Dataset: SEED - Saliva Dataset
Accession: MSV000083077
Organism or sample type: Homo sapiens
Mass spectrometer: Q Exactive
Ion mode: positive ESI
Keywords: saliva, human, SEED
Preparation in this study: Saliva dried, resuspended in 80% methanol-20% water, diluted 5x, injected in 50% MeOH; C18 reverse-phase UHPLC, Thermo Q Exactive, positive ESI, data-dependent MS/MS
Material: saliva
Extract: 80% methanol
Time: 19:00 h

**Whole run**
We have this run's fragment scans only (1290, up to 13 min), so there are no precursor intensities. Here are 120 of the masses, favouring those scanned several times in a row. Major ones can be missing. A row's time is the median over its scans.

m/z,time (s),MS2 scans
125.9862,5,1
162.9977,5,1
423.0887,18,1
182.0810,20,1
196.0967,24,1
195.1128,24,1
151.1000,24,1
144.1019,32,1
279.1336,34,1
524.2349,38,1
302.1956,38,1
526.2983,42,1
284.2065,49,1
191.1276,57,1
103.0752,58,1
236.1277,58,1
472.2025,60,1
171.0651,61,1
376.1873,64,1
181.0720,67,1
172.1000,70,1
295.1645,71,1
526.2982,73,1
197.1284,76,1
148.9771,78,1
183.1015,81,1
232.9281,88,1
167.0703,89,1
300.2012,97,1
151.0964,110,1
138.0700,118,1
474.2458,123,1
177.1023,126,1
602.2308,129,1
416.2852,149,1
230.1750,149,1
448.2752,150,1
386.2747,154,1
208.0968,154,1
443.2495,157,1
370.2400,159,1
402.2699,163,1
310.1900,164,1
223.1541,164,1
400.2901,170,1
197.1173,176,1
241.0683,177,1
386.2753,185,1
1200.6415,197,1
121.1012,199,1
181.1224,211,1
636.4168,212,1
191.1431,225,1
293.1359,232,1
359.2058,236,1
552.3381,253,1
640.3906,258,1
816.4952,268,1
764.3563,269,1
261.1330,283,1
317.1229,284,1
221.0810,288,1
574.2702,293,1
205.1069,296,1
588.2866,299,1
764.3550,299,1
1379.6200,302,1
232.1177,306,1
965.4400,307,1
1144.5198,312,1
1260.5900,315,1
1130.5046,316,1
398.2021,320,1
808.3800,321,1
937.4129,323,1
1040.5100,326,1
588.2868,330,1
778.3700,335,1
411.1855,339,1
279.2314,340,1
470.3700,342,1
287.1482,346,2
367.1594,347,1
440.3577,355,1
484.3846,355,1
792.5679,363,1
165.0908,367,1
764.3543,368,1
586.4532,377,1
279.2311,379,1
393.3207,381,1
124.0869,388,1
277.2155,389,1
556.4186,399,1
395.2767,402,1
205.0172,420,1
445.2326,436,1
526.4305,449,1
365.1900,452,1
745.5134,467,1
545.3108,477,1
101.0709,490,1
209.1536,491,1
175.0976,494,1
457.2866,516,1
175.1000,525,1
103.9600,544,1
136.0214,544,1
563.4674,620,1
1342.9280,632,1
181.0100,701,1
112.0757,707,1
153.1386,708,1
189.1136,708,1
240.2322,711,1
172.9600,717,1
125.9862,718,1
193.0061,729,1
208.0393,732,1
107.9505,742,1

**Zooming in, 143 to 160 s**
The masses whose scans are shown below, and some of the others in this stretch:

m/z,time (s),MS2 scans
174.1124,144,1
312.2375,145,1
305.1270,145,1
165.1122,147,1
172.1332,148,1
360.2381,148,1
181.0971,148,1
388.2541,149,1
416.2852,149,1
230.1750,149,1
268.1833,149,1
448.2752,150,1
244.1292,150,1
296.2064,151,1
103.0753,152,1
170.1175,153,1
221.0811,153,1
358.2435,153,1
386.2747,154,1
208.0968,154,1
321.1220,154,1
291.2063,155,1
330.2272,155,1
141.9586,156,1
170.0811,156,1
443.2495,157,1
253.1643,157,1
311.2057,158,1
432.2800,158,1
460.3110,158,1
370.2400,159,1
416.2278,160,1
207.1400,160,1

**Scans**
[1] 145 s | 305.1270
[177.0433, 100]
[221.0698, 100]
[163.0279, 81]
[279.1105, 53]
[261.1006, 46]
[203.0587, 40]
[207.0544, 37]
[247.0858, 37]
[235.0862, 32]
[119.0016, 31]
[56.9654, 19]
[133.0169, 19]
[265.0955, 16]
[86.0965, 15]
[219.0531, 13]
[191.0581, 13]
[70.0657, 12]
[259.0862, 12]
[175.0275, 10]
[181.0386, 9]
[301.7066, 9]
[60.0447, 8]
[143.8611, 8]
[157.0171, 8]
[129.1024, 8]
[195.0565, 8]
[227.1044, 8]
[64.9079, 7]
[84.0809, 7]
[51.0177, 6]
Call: Losses from the precursor: C2H6O to 259.0862. Small ions: 129.1024 C6H13N2O+, 86.0965 C5H12N+, 84.0809 C5H10N+, 70.0657 C4H8N+, 60.0447 C2H6NO+. No formula scored well. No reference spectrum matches.

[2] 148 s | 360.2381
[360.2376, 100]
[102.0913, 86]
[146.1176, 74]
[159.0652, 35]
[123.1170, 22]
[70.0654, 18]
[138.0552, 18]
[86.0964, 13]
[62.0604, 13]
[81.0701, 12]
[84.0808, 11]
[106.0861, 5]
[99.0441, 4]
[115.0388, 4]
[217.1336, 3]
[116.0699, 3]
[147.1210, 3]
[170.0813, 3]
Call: Likely formula C18H33NO6 ([M+H]+, ion C18H34NO6+).
Possible structures for C18H33NO6 [M+H]+ (probability):
COC(=O)CCC(=O)OC1CC(C)(C)N(OCC(C)(C)O)C(C)(C)C1, p=4%
CC(C)(O)CON1C(C)(C)CC(OC(=O)CCCC(=O)O)CC1(C)C, p=3%
CC1(C)CC(O)CC(C)(C)N1CCOCCOC(=O)CCCC(=O)O (in silico), p=3%
other, p=90%
Peak formulas, by exact mass:
360.2376 C18H34NO6+ precursor
159.0652 C7H11O4+
146.1176 C7H16NO2+
138.0552 C7H8NO2+
123.1170 C9H15+
115.0388 C5H7O3+
106.0861 C4H12NO2+
102.0913 C5H12NO+
99.0441 C5H7O2+
86.0964 C5H12N+
84.0808 C5H10N+
81.0701 C6H9+
70.0654 C4H8N+
62.0604 C2H8NO+

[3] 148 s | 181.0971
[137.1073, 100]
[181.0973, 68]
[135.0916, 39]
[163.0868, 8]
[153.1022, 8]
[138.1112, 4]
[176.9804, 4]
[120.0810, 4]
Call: Composition C9H13N2O2+; not identified further. Possibly formed in the source.
Peak formulas, by exact mass:
181.0973 C9H13N2O2+ precursor
163.0868 C9H11N2O+ (loss of H2O)
153.1022 C8H13N2O+ (loss of CO)
137.1073 C8H13N2+ (loss of CO2)
135.0916 C8H11N2+ (loss of CH2O2)

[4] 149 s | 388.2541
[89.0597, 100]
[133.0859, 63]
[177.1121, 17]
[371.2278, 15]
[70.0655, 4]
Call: [M+NH4]+ of C16H34O9: Octaethylene glycol, OCCOCCOCCOCCOCCOCCOCCOCCO. Likely class: Organooxygen compounds.
Possible structures for C16H34O9 [M+NH4]+ (probability):
Octaethylene glycol, OCCOCCOCCOCCOCCOCCOCCOCCO, p=90%
other, p=10%
Peak formulas, by exact mass:
371.2278 C16H35O9+ (loss of NH3)
177.1121 C8H17O4+ (*CCOCCOCCOCCO)
133.0859 C6H13O3+ (*CCOCCOCCO)
89.0597 C4H9O2+ (*CCOCCO)

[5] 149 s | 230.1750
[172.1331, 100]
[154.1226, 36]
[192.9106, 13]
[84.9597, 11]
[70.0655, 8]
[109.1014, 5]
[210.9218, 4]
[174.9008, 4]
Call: Likely formula C12H23NO3 ([M+H]+, ion C12H24NO3+).
Peak formulas, by exact mass:
172.1331 C9H18NO2+ (loss of C3H6O)
154.1226 C9H16NO+ (loss of C3H8O2)
109.1014 C8H13+
70.0655 C4H8N+

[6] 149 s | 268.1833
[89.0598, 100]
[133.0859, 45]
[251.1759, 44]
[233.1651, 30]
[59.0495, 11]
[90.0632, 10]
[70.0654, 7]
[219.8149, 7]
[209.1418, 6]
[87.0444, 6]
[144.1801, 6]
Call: Likely formula C12H26O6 ([M+H]+, ion C12H27O6+). Likely class: Organooxygen compounds. What was isolated is the M+1 isotope of that ion.

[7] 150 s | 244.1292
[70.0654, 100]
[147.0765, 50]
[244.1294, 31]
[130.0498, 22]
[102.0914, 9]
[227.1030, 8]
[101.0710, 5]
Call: Composition C10H18N3O4+; not identified further. Likely class: Carboxylic acids and derivatives.
Peak formulas, by exact mass:
244.1294 C10H18N3O4+ precursor
227.1030 C10H15N2O4+ (loss of NH3)
147.0765 C5H11N2O3+ (loss of C5H7NO)
130.0498 C5H8NO3+
102.0914 C5H12NO+
101.0710 C4H9N2O+
70.0654 C4H8N+

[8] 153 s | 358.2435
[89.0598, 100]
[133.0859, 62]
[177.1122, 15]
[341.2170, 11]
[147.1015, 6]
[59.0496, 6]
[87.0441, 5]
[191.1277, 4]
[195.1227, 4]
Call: Likely formula C15H32O8 ([M+NH4]+, ion C15H36NO8+). Likely class: Organooxygen compounds.
Peak formulas, by exact mass:
341.2170 C15H33O8+ (loss of NH3)
177.1122 C8H17O4+
147.1015 C7H15O3+
133.0859 C6H13O3+
89.0598 C4H9O2+
87.0441 C4H7O2+
59.0496 C3H7O+

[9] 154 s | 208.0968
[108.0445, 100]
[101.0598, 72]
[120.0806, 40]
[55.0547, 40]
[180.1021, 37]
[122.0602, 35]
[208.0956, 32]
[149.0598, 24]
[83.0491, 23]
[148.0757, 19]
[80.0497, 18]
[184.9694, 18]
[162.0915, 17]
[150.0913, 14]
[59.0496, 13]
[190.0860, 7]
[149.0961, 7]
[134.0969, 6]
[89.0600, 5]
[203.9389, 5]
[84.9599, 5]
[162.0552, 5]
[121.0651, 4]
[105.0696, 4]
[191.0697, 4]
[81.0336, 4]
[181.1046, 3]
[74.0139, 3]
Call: Composition C11H14NO3+; not identified further.
Possible structures (probability):
5-[2-formyl-5-(hydroxymethyl)pyrrol-1-yl]pentanoic acid, O=Cc1ccc(CO)n1CCCCC(=O)O as [M+H-H2O]+ (in silico), p=6%
CC(C)C1C(=O)OCc2ccc(C=O)n21 as [M+H]+, p=6%
CC(CC(=O)O)Cn1c(C=O)ccc1CO as [M+H-H2O]+ (in silico), p=3%
other, p=85%
Peak formulas, by exact mass:
208.0956 C11H14NO3+ precursor
190.0860 C11H12NO2+ (loss of H2O)
180.1021 C10H14NO2+ (loss of CO)
162.0915 C10H12NO+ (loss of CH2O2)
162.0552 C9H8NO2+ (loss of C2H6O)
150.0913 C9H12NO+ (loss of C2H2O2)
149.0961 C10H13O+ (loss of CHNO2)
149.0598 C9H9O2+ (loss of C2H5NO)
148.0757 C9H10NO+ (loss of C2H4O2)
134.0969 C9H12N+ (loss of C2H2O3)
122.0602 C7H8NO+ (loss of C4H6O2)
121.0651 C8H9O+ (loss of C3H5NO2)
120.0806 C8H10N+ (loss of C3H4O3)
108.0445 C6H6NO+
105.0696 C8H9+
101.0598 C5H9O2+
83.0491 C5H7O+
80.0497 C5H6N+
59.0496 C3H7O+
55.0547 C4H7+

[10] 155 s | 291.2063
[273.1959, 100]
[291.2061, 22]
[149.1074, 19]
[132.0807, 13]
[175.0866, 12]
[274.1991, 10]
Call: Likely formula C17H26N2O2 ([M+H]+, ion C17H27N2O2+). Likely class: Pyridines and derivatives.
Peak formulas, by exact mass:
291.2061 C17H27N2O2+ precursor
273.1959 C17H25N2O+ (loss of H2O)
175.0866 C10H11N2O+
149.1074 C9H13N2+
132.0807 C9H10N+

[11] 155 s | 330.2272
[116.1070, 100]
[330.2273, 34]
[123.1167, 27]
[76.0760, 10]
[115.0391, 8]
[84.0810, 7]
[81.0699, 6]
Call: Likely formula C17H31NO5 ([M+H]+, ion C17H32NO5+). Likely class: Fatty Acyls.
Possible structures for C17H31NO5 [M+H]+ (probability):
COCCN1C(C)(C)CC(OC(=O)CCCC(=O)O)CC1(C)C (in silico), p=9%
COCCN1C(C)(C)CC(OC(=O)CCC(=O)OC)CC1(C)C (in silico), p=6%
other, p=85%
Peak formulas, by exact mass:
330.2273 C17H32NO5+ precursor
123.1167 C9H15+
116.1070 C6H14NO+
115.0391 C5H7O3+
84.0810 C5H10N+
81.0699 C6H9+
76.0760 C3H10NO+

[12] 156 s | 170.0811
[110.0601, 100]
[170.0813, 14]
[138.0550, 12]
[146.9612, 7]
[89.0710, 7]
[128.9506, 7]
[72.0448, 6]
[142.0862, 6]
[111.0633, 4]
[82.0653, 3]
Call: Composition C8H12NO3+; not identified further.
Peak formulas, by exact mass:
170.0813 C8H12NO3+ precursor
142.0862 C7H12NO2+ (loss of CO)
138.0550 C7H8NO2+ (loss of CH4O)
110.0601 C6H8NO+ (loss of C2H4O2)
72.0448 C3H6NO+ (loss of C5H6O2)

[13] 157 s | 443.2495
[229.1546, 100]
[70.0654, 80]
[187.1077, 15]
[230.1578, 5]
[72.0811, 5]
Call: Likely formula C20H34N4O7 ([M+H]+, ion C20H35N4O7+).
Possible structures for C20H34N4O7 [M+H]+ (probability):
CC(C)CC(NC(=O)C1CCCN1C(=O)C(NC(=O)C(N)CC(=O)O)C(C)C)C(=O)O (in silico), p=7%
CCC(C)C(NC(=O)C1CCCN1C(=O)C(NC(=O)C(N)CC(=O)O)C(C)C)C(=O)O (in silico), p=4%
other, p=89%
Peak formulas, by exact mass:
229.1546 C11H21N2O3+
187.1077 C8H15N2O3+
72.0811 C4H10N+
70.0654 C4H8N+

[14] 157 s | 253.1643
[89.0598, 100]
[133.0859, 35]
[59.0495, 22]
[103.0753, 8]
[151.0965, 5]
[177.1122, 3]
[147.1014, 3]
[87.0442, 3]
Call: Likely formula C11H24O6 ([M+H]+, ion C11H25O6+). Likely class: Organooxygen compounds.
Possible structures for C11H24O6 [M+H]+ (probability):
CC(CO)OCCOCCOCCOCCO (in silico), p=11%
other, p=89%
Peak formulas, by exact mass:
151.0965 C6H15O4+
133.0859 C6H13O3+
103.0753 C5H11O2+
89.0598 C4H9O2+
59.0495 C3H7O+

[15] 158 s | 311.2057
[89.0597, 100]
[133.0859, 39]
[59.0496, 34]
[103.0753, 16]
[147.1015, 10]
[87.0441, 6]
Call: Likely formula C14H30O7 ([M+H]+, ion C14H31O7+). Likely class: Organooxygen compounds.
Possible structures for C14H30O7 [M+H]+ (probability):
CC(O)COC(C)COCCOCCOCCOCCO (in silico), p=8%
CC(CO)OCC(C)OCCOCCOCCOCCO (in silico), p=7%
CC(O)COCCOCCOCCOCCOCC(C)O (in silico), p=3%
other, p=82%
Peak formulas, by exact mass:
147.1015 C7H15O3+
133.0859 C6H13O3+
103.0753 C5H11O2+
89.0597 C4H9O2+
87.0441 C4H7O2+
59.0496 C3H7O+

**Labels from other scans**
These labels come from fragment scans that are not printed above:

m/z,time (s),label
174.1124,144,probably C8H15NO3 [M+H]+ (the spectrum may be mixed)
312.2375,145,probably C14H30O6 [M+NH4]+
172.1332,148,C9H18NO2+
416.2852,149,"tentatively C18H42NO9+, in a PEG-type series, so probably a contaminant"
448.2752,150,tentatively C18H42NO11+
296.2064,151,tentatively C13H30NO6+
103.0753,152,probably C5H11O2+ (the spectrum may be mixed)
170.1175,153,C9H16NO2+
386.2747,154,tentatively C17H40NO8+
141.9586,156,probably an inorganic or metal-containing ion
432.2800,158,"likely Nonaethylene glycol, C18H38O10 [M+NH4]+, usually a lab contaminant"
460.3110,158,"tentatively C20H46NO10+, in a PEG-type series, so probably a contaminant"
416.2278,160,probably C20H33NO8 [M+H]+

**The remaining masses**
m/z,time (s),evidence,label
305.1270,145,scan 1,unknown
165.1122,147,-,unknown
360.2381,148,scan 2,probably C18H33NO6 [M+H]+
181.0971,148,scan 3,C9H13N2O2+
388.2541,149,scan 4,"Octaethylene glycol, C16H34O9 [M+NH4]+, usually a lab contaminant"
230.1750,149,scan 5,probably C12H23NO3 [M+H]+
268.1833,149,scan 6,perhaps an isotope peak of C12H27O6+
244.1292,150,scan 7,C10H18N3O4+
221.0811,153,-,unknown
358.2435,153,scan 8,"probably C15H32O8 [M+NH4]+, in a PEG-type series, so probably a contaminant"
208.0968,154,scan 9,C11H14NO3+
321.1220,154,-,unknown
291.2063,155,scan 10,probably C17H26N2O2 [M+H]+
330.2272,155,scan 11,probably C17H31NO5 [M+H]+
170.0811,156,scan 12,C8H12NO3+
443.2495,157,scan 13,probably C20H34N4O7 [M+H]+
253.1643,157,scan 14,probably C11H24O6 [M+H]+
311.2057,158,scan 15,"probably C14H30O7 [M+H]+, in a PEG-type series, so probably a contaminant"
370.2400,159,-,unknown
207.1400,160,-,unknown